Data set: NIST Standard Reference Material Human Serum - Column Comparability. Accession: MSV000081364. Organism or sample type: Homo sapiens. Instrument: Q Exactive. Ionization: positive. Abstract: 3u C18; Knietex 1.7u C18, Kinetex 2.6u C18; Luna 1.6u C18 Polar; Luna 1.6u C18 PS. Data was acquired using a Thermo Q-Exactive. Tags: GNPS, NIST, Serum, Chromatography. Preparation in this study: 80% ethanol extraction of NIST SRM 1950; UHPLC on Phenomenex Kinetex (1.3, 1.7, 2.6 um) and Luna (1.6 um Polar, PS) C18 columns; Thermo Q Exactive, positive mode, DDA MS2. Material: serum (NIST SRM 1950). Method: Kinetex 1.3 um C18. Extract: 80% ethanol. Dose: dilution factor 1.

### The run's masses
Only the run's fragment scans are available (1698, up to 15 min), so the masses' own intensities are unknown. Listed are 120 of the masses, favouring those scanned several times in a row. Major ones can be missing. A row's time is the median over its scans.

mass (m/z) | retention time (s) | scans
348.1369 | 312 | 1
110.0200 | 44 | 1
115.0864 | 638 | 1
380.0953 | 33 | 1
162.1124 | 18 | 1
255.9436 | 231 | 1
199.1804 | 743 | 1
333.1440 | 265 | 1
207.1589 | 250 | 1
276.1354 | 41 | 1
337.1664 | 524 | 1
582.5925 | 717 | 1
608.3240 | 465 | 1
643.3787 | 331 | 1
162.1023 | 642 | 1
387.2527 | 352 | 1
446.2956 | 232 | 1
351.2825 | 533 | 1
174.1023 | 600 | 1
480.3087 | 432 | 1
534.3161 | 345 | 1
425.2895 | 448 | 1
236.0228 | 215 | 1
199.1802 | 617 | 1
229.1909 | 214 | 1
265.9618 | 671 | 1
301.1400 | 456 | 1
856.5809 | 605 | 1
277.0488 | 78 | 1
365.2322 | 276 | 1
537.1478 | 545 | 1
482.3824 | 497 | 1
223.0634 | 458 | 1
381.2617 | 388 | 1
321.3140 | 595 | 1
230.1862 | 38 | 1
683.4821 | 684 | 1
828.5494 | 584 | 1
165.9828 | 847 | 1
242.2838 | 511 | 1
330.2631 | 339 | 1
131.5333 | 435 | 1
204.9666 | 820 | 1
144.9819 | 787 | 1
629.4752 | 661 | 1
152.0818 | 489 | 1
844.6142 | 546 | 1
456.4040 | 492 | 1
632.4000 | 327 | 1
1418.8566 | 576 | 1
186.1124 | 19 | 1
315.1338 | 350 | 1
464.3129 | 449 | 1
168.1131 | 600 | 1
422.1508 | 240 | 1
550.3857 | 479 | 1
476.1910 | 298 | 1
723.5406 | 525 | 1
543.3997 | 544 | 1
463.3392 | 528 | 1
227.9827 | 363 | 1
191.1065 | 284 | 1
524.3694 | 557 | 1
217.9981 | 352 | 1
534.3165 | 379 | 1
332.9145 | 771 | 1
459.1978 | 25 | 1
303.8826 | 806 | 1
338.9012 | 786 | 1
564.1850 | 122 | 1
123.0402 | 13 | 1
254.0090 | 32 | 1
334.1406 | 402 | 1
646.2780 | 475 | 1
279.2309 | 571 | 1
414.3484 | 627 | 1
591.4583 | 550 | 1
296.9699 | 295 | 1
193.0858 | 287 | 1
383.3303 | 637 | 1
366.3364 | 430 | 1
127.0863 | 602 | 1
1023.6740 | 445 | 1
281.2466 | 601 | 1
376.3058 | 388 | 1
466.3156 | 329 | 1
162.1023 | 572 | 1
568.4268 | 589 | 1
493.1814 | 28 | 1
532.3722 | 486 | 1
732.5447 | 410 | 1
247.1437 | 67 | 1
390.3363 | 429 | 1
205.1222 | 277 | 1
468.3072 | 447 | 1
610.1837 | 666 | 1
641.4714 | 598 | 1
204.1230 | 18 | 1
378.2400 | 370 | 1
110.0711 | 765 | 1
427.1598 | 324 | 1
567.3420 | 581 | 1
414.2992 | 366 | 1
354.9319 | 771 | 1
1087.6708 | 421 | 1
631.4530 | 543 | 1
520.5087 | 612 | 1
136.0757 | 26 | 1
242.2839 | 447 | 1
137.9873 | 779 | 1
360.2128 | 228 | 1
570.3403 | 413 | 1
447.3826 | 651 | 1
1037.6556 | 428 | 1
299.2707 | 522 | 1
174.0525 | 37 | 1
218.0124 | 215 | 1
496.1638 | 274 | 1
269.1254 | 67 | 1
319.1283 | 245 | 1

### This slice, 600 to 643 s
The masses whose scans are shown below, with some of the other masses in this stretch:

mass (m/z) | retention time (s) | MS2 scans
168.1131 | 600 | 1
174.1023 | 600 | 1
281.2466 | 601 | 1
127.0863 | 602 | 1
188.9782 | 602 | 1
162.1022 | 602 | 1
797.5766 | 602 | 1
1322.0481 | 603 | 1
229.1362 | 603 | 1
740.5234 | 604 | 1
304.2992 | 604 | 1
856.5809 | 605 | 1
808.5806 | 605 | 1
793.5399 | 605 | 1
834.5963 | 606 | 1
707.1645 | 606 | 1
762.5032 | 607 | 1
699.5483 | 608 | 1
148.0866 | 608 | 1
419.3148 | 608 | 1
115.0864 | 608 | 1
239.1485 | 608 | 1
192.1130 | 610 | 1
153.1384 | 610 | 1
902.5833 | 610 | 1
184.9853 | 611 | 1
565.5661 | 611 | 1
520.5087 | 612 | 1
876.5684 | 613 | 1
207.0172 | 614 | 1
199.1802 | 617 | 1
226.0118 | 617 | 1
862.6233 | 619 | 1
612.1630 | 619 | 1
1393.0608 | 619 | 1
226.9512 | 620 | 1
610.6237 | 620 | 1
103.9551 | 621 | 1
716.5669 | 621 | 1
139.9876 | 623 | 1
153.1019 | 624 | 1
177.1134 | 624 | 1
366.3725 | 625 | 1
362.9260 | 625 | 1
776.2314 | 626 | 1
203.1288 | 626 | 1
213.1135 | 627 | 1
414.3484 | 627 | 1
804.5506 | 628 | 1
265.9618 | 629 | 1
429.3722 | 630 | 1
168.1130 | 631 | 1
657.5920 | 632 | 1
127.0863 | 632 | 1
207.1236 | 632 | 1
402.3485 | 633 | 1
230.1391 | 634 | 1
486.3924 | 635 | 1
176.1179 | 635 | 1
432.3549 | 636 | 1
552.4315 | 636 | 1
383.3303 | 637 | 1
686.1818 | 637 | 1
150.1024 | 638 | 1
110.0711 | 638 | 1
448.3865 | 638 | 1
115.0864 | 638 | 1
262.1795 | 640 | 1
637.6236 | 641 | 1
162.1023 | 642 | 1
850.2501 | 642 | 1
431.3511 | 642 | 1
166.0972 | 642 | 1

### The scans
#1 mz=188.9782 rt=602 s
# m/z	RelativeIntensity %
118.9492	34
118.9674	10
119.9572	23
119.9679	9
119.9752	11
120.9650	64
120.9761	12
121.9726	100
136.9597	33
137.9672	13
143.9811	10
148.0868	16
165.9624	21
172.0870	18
Reads as inorganic or metal-containing ion. (p = 0.80)

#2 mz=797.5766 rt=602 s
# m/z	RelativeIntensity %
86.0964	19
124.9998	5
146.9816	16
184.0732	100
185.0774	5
Probably PC 36:5, C44H78NO8P, as [M+NH4]+. (p = 0.72).
Peak assignments: 86.0964 = C5H12N+ | 124.9998 = C2H6O4P+ | 184.0732 = C5H15NO4P+

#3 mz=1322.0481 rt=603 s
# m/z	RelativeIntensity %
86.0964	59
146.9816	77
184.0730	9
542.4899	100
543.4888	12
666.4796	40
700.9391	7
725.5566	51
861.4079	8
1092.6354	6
Best ion formula, uncertain: C72H147N4O12P2+. Another ion of the same compound would help confirm this. Much of the strong signal is not assigned to this ion.

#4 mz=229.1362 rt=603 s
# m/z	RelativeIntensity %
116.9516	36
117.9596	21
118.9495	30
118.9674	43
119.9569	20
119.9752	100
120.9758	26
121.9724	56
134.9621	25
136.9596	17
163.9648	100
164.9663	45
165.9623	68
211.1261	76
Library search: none. Formula: undetermined. Neutral losses: H2O to 211.1261.

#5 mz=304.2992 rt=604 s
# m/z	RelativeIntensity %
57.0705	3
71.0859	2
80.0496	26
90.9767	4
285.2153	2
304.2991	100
[M]+ of C21H38N; probably Cetylpyridinium, CCCCCCCCCCCCCCCC[n+]1ccccc1 or a near isomer. (p = 0.80).
Peak assignments: 57.0705 = C4H9+ | 71.0859 = C5H11+ | 80.0496 = C5H6N+ | 304.2991 = C21H38N+ precursor

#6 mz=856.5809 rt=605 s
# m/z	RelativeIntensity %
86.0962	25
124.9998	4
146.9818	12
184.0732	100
[M+H]+ of PC 42:9, C50H82NO8P. (p = 0.96).
Peak assignments: 86.0962 = C5H12N+ | 124.9998 = C2H6O4P+ | 184.0732 = C5H15NO4P+

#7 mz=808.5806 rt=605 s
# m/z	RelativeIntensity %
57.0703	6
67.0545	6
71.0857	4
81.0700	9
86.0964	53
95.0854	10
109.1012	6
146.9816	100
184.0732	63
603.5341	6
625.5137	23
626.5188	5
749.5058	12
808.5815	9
C44H84NNaO8P+; most likely C44H84NO8P as [M+Na]+. No structure assigned. (p = 0.74). Class: Glycerophospholipids.
Peak assignments: 57.0703 = C4H9+ | 67.0545 = C5H7+ | 71.0857 = C5H11+ | 81.0700 = C6H9+ | 86.0964 = C5H12N+ | 95.0854 = C7H11+ | 109.1012 = C8H13+ | 146.9816 = C2H5NaO4P+ | 749.5058 = C41H75NaO8P+ loss of C3H9N | 808.5815 = C44H84NNaO8P+ precursor

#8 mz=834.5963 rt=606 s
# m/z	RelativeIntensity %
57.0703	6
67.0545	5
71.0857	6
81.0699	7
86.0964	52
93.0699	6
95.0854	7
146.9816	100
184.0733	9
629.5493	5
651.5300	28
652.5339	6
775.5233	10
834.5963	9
C46H86NNaO8P+; most likely C46H86NO8P as [M+Na]+. No structure assigned. (p = 0.83). Class: Glycerophospholipids.
Peak assignments: 57.0703 = C4H9+ | 67.0545 = C5H7+ | 71.0857 = C5H11+ | 81.0699 = C6H9+ | 86.0964 = C5H12N+ | 93.0699 = C7H9+ | 95.0854 = C7H11+ | 146.9816 = C2H5NaO4P+ | 775.5233 = C43H77NaO8P+ loss of C3H9N | 834.5963 = C46H86NNaO8P+ precursor

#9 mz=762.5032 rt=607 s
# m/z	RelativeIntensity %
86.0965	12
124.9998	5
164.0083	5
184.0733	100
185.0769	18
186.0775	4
Best ion formula, uncertain: C41H74NNaO8P+. (p = 0.78).
Peak assignments: 86.0965 = C5H12N+ | 164.0083 = C2H8NNaO4P+

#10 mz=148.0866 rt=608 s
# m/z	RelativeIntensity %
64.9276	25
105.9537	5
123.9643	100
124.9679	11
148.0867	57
Ion formula C8H10N3+; adduct and structure open. Another ion of the same compound would help confirm this. Much of the strong signal is not assigned to this ion.

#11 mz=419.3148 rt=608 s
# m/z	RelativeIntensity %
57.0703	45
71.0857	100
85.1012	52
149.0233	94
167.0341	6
Level 4: C26H43O4+.
Peak assignments: 57.0703 = C4H9+ | 71.0857 = C5H11+ | 85.1012 = C6H13+ | 149.0233 = C8H5O3+ | 167.0341 = C8H7O4+

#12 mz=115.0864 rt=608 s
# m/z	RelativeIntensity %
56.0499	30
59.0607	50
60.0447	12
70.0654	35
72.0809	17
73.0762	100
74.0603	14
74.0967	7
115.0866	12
C5H11N2O+; most likely C5H10N2O as [M+H]+. No structure assigned. (p = 0.89).
Candidates for C5H10N2O [M+H]+, with the chance of each: N-(1-aminopropylidene)acetamide, CCC(N)=NC(C)=O 0.12 | N-ethanimidoyl-N-methylacetamide, CC(=N)N(C)C(C)=O 0.05 | none of these 0.83
Peak assignments: 56.0499 = C3H6N+ loss of C2H5NO | 59.0607 = C2H7N2+ loss of C3H4O | 60.0447 = C2H6NO+ loss of C3H5N | 70.0654 = C4H8N+ loss of CH3NO | 72.0809 = C4H10N+ loss of HNCO | 73.0762 = C3H9N2+ loss of C2H2O | 74.0603 = C3H8NO+ loss of C2H3N | 115.0866 = C5H11N2O+ precursor

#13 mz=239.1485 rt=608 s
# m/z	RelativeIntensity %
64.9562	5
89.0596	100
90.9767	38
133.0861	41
[M+H]+ of C10H22O6; best candidate, uncertain: pentaethylene glycol, OCCOCCOCCOCCOCCO. (p = 0.65).
Candidates for C10H22O6 [M+H]+, with the chance of each: pentaethylene glycol, OCCOCCOCCOCCOCCO 0.65 | COCC(O)COCCOCCOCCO 0.03 | none of these 0.32
Peak assignments: 89.0596 = C4H9O2+ loss of C6H14O4 | 133.0861 = C6H13O3+ loss of C4H10O3

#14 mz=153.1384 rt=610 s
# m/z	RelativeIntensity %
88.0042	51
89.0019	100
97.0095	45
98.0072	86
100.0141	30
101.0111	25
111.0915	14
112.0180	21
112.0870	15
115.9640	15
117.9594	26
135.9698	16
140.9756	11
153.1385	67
Best ion formula, uncertain: C9H17N2+. Another ion of the same compound would help confirm this. Much of the strong signal is not assigned to this ion.

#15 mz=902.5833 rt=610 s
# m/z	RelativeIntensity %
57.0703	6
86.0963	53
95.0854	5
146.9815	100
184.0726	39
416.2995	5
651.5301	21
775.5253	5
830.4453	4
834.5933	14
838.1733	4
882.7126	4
Best ion formula, uncertain: C49H86NNaO10P+. Another ion of the same compound would help confirm this. (p = 0.69).
Peak assignments: 57.0703 = C4H9+ | 86.0963 = C5H12N+ | 95.0854 = C7H11+ | 146.9815 = C2H5NaO4P+

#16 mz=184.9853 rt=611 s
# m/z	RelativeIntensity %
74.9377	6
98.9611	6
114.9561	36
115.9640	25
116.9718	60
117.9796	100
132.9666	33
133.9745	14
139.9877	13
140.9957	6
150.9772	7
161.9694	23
Reads as inorganic or metal-containing ion. (p = 0.80)

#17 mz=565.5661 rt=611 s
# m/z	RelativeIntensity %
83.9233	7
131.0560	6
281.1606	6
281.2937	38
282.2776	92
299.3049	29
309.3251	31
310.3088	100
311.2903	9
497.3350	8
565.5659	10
[M+H]+ of C36H72N2O2; probably N-[2-(hexadecanoylamino)ethyl]octadecanamide, CCCCCCCCCCCCCCCCCC(=O)NCCNC(=O)CCCCCCCCCCCCCCC or a near isomer. (p = 0.72).
Peak assignments: 281.2937 = C18H37N2+ | 299.3049 = C18H39N2O+ | 309.3251 = C20H41N2+ | 310.3088 = C20H40NO+ | 565.5659 = C36H73N2O2+ precursor

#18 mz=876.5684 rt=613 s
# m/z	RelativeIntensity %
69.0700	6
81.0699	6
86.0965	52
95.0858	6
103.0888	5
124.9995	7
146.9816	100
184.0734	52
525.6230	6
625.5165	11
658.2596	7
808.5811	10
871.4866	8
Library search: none. Formula: undetermined. Fragments with one fitting formula: 95.0858 C7H11+, 86.0965 C5H12N+, 81.0699 C6H9+, 69.0700 C5H9+.

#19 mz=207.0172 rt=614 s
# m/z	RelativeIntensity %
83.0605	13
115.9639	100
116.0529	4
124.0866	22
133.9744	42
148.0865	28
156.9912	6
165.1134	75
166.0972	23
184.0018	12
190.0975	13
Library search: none. Formula: undetermined. Fragments with one fitting formula: 83.0605 C4H7N2+.

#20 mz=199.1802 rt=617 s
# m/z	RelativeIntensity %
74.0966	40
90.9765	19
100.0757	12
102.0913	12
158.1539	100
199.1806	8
Best ion formula, uncertain: C11H23N2O+. (p = 0.89).
Peak assignments: 74.0966 = C4H12N+ loss of C7H11NO | 100.0757 = C5H10NO+ loss of C6H13N | 102.0913 = C5H12NO+ loss of C6H11N | 158.1539 = C9H20NO+ loss of C2H3N | 199.1806 = C11H23N2O+ precursor

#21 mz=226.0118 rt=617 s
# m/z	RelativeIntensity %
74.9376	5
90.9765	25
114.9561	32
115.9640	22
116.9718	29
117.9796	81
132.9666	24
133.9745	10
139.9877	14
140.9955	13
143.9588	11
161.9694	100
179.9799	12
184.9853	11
Reads as inorganic or metal-containing ion. (p = 0.80)

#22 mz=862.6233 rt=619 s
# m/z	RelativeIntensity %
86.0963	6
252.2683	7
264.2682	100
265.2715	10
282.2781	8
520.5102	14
C46H87NO13, [M+H]+: Hex2Cer 18:1;O2/16:0 or an isomer (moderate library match).
Peak assignments: 252.2683 = C17H34N+ | 264.2682 = C18H34N+ | 282.2781 = C18H36NO+ | 520.5102 = C34H66NO2+

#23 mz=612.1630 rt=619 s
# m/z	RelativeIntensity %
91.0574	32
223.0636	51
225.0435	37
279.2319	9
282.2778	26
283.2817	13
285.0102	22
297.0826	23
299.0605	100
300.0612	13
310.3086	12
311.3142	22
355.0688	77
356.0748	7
Reads as siloxane background ion. (p = 0.95)

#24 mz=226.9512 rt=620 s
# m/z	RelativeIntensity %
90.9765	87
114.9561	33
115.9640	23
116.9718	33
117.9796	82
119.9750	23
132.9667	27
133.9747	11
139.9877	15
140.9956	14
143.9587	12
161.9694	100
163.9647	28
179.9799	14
Reads as salt cluster ion. (p = 0.80)

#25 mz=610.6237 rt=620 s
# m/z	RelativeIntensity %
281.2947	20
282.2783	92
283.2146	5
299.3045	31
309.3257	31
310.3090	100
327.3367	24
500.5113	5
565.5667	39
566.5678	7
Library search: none. Candidate ion formulas, none certain: C38H80N3O2+ 0.79. If right, neutral C38H79N3O2, [M+H]+. Under C38H80N3O2+: peaks explained: 565.5667 C36H73N2O2+, 327.3367 C20H43N2O+, 310.3090 C20H40NO+, 309.3257 C20H41N2+, 299.3045 C18H39N2O+, 282.2783 C18H36NO+, 281.2947 C18H37N2+. Neutral losses: C2H7N to 565.5667.

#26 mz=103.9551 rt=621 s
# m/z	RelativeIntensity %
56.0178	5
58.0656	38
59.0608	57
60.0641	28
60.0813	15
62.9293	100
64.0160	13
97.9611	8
Reads as inorganic or metal-containing ion. A better scan would help confirm this. (p = 0.72)

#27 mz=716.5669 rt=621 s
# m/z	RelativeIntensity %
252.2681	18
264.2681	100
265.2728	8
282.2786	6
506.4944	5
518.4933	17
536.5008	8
Probably HexCer 34:1;O3, C40H77NO9, as [M+H]+. (p = 0.73).
Peak assignments: 252.2681 = C17H34N+ | 264.2681 = C18H34N+ | 282.2786 = C18H36NO+ | 506.4944 = C33H64NO2+ | 518.4933 = C34H64NO2+ loss of C6H14O7 | 536.5008 = C34H66NO3+ loss of C6H12O6

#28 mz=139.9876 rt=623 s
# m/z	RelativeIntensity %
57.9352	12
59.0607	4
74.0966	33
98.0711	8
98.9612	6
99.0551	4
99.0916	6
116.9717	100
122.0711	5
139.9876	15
Probably not a sample metabolite as such: nickel adduct ion, NiC4H6N2+. (p = 0.60)

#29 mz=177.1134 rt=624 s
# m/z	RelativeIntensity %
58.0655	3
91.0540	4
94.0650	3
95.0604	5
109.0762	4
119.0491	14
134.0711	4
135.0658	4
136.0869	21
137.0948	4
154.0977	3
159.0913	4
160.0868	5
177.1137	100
Ion formula C9H13N4+; adduct and structure open. (p = 0.93).
Peak assignments: 58.0655 = C3H8N+ loss of C6H5N3 | 91.0540 = C7H7+ loss of C2H6N4 | 94.0650 = C6H8N+ loss of C3H5N3 | 95.0604 = C5H7N2+ loss of C4H6N2 | 109.0762 = C6H9N2+ loss of C3H4N2 | 134.0711 = C7H8N3+ loss of C2H5N | 135.0658 = C6H7N4+ loss of C3H6 | 136.0869 = C7H10N3+ loss of C2H3N | 137.0948 = C7H11N3+• | 160.0868 = C9H10N3+ loss of NH3 | 177.1137 = C9H13N4+ precursor

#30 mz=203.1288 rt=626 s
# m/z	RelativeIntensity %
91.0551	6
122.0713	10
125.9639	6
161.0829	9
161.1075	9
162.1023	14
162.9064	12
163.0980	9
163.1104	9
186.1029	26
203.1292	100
Ion formula C11H15N4+; adduct and structure open. (p = 0.93).
Peak assignments: 91.0551 = C7H7+ loss of C4H8N4 | 122.0713 = C6H8N3+ loss of C5H7N | 161.0829 = C8H9N4+ loss of C3H6 | 161.1075 = C10H13N2+ loss of CH2N2 | 162.1023 = C9H12N3+ loss of C2H3N | 163.0980 = C8H11N4+ loss of C3H4 | 163.1104 = C9H13N3+• | 186.1029 = C11H12N3+ loss of NH3 | 203.1292 = C11H15N4+ precursor

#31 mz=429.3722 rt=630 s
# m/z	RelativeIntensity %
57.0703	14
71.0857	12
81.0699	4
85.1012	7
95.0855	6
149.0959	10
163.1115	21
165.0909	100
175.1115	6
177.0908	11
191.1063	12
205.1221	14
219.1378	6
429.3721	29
Ion formula C29H49O2+; adduct and structure open. (p = 0.99). Class: Prenol lipids.
Peak assignments: 57.0703 = C4H9+ | 71.0857 = C5H11+ | 81.0699 = C6H9+ | 85.1012 = C6H13+ | 95.0855 = C7H11+ | 149.0959 = C10H13O+ | 163.1115 = C11H15O+ | 165.0909 = C10H13O2+ | 175.1115 = C12H15O+ | 177.0908 = C11H13O2+ | 191.1063 = C12H15O2+ | 205.1221 = C13H17O2+ | 219.1378 = C14H19O2+ | 429.3721 = C29H49O2+ precursor

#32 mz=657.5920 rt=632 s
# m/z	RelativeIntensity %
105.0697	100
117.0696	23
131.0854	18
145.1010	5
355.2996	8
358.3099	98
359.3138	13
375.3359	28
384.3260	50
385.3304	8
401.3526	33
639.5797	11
Best ion formula, uncertain: C42H77N2O3+. (p = 0.65).
Peak assignments: 105.0697 = C8H9+ | 117.0696 = C9H9+ | 131.0854 = C10H11+ | 145.1010 = C11H13+ | 355.2996 = C25H39O+ | 358.3099 = C24H40NO+ | 375.3359 = C24H43N2O+ | 384.3260 = C26H42NO+ | 401.3526 = C26H45N2O+ | 639.5797 = C42H75N2O2+ loss of H2O

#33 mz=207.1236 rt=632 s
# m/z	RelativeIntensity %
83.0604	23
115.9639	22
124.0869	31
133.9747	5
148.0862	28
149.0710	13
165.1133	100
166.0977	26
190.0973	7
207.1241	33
C10H15N4O+; most likely C10H14N4O as [M+H]+. No structure assigned. (p = 0.78).
Peak assignments: 83.0604 = C4H7N2+ loss of C6H8N2O | 124.0869 = C6H10N3+ loss of C4H5NO | 148.0862 = C8H10N3+ loss of C2H5NO | 149.0710 = C8H9N2O+ loss of C2H6N2 | 165.1133 = C8H13N4+ loss of C2H2O | 166.0977 = C8H12N3O+ loss of C2H3N | 190.0973 = C10H12N3O+ loss of NH3 | 207.1241 = C10H15N4O+ precursor

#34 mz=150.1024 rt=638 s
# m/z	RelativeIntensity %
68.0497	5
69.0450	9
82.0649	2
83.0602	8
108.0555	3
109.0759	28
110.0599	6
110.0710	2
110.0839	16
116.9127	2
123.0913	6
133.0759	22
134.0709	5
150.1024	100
Ion formula C8H12N3+; adduct and structure open. (p = 1.00).
Peak assignments: 68.0497 = C4H6N+ loss of C4H6N2 | 69.0450 = C3H5N2+ loss of C5H7N | 82.0649 = C5H8N+ loss of C3H4N2 | 83.0602 = C4H7N2+ loss of C4H5N | 108.0555 = C5H6N3+ loss of C3H6 | 109.0759 = C6H9N2+ loss of C2H3N | 110.0710 = C5H8N3+ loss of C3H4 | 123.0913 = C7H11N2+ loss of HCN | 133.0759 = C8H9N2+ loss of NH3 | 134.0709 = C7H8N3+ loss of CH4 | 150.1024 = C8H12N3+ precursor

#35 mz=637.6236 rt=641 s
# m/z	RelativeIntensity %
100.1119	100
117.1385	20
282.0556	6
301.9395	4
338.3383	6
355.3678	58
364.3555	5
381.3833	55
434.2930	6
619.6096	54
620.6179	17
C40H81N2O3+; most likely C40H80N2O3 as [M+H]+. No structure assigned. (p = 0.97).
Peak assignments: 100.1119 = C6H14N+ | 117.1385 = C6H17N2+ | 355.3678 = C22H47N2O+ | 364.3555 = C24H46NO+ | 381.3833 = C24H49N2O+

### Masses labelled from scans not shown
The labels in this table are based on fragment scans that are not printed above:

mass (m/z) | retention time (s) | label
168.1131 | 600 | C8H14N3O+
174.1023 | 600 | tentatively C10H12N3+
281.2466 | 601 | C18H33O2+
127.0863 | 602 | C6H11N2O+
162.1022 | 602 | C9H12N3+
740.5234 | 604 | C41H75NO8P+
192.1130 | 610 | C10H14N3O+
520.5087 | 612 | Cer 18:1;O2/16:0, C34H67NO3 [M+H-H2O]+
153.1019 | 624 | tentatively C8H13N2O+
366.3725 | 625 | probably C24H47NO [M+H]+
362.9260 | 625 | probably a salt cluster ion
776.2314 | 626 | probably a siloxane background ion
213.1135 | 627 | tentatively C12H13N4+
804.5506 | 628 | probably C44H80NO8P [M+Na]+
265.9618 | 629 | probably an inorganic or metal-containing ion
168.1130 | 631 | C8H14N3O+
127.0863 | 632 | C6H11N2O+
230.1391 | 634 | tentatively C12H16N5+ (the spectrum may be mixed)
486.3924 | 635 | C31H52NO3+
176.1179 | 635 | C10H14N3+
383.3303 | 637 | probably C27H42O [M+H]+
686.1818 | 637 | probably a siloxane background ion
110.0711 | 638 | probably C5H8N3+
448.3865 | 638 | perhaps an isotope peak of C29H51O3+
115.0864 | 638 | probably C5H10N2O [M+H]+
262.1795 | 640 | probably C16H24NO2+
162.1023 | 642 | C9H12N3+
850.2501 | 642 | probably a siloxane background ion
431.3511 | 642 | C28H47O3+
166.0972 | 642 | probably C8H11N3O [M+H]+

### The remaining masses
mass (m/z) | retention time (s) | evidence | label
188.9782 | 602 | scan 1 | probably an inorganic or metal-containing ion
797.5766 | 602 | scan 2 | likely PC 36:5, C44H78NO8P [M+NH4]+
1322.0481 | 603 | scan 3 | tentatively C72H147N4O12P2+ (the spectrum may be mixed)
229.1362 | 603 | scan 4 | unknown
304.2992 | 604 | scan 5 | likely Cetylpyridinium or an isomer, C21H38N [M]+, usually a lab contaminant
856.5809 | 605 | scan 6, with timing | PC 42:9, C50H82NO8P [M+H]+, though it may just be [M+2Na-H]+ of the molecule that gives 834.5963 (C46H86NO8P)
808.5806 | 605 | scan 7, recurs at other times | probably C44H84NO8P [M+Na]+ (perhaps background, or a peak's tail)
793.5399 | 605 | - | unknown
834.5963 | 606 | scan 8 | probably C46H86NO8P [M+Na]+
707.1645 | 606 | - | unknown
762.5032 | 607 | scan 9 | tentatively C41H74NNaO8P+
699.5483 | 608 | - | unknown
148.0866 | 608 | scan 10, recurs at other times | probably C8H10N3+ (the spectrum may be mixed) (perhaps background, or a peak's tail)
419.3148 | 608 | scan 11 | C26H43O4+
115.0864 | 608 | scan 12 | probably C5H10N2O [M+H]+
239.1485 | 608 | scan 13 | tentatively pentaethylene glycol, C10H22O6 [M+H]+, usually a lab contaminant
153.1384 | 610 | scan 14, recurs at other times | tentatively C9H17N2+ (the spectrum may be mixed) (perhaps background, or a peak's tail)
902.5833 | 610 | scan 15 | tentatively C49H86NNaO10P+
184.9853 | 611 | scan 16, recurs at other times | probably an inorganic or metal-containing ion (perhaps background, or a peak's tail)
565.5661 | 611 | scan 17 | likely N-[2-(hexadecanoylamino)ethyl]octadecanamide or an isomer, C36H72N2O2 [M+H]+, usually a lab contaminant
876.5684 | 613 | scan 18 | unknown
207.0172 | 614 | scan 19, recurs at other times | unknown (perhaps background, or a peak's tail)
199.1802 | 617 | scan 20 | tentatively C11H23N2O+
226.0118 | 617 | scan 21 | probably an inorganic or metal-containing ion
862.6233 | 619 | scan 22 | tentatively Hex2Cer 18:1;O2/16:0 or an isomer, C46H87NO13 [M+H]+
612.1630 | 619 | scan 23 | probably a siloxane background ion
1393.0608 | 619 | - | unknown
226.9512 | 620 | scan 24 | probably a salt cluster ion
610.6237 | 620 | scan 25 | unknown
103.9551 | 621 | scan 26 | probably an inorganic or metal-containing ion
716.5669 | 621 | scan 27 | likely HexCer 34:1;O3, C40H77NO9 [M+H]+
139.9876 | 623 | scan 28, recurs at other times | probably a nickel adduct ion (perhaps background, or a peak's tail)
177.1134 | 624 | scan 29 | C9H13N4+
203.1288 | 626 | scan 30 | C11H15N4+
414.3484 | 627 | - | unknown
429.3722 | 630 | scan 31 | C29H49O2+
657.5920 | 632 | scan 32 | tentatively C42H77N2O3+
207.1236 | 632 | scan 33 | probably C10H14N4O [M+H]+
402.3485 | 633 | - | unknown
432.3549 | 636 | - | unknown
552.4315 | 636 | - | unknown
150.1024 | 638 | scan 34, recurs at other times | C8H12N3+ (perhaps background, or a peak's tail)
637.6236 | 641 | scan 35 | probably C40H80N2O3 [M+H]+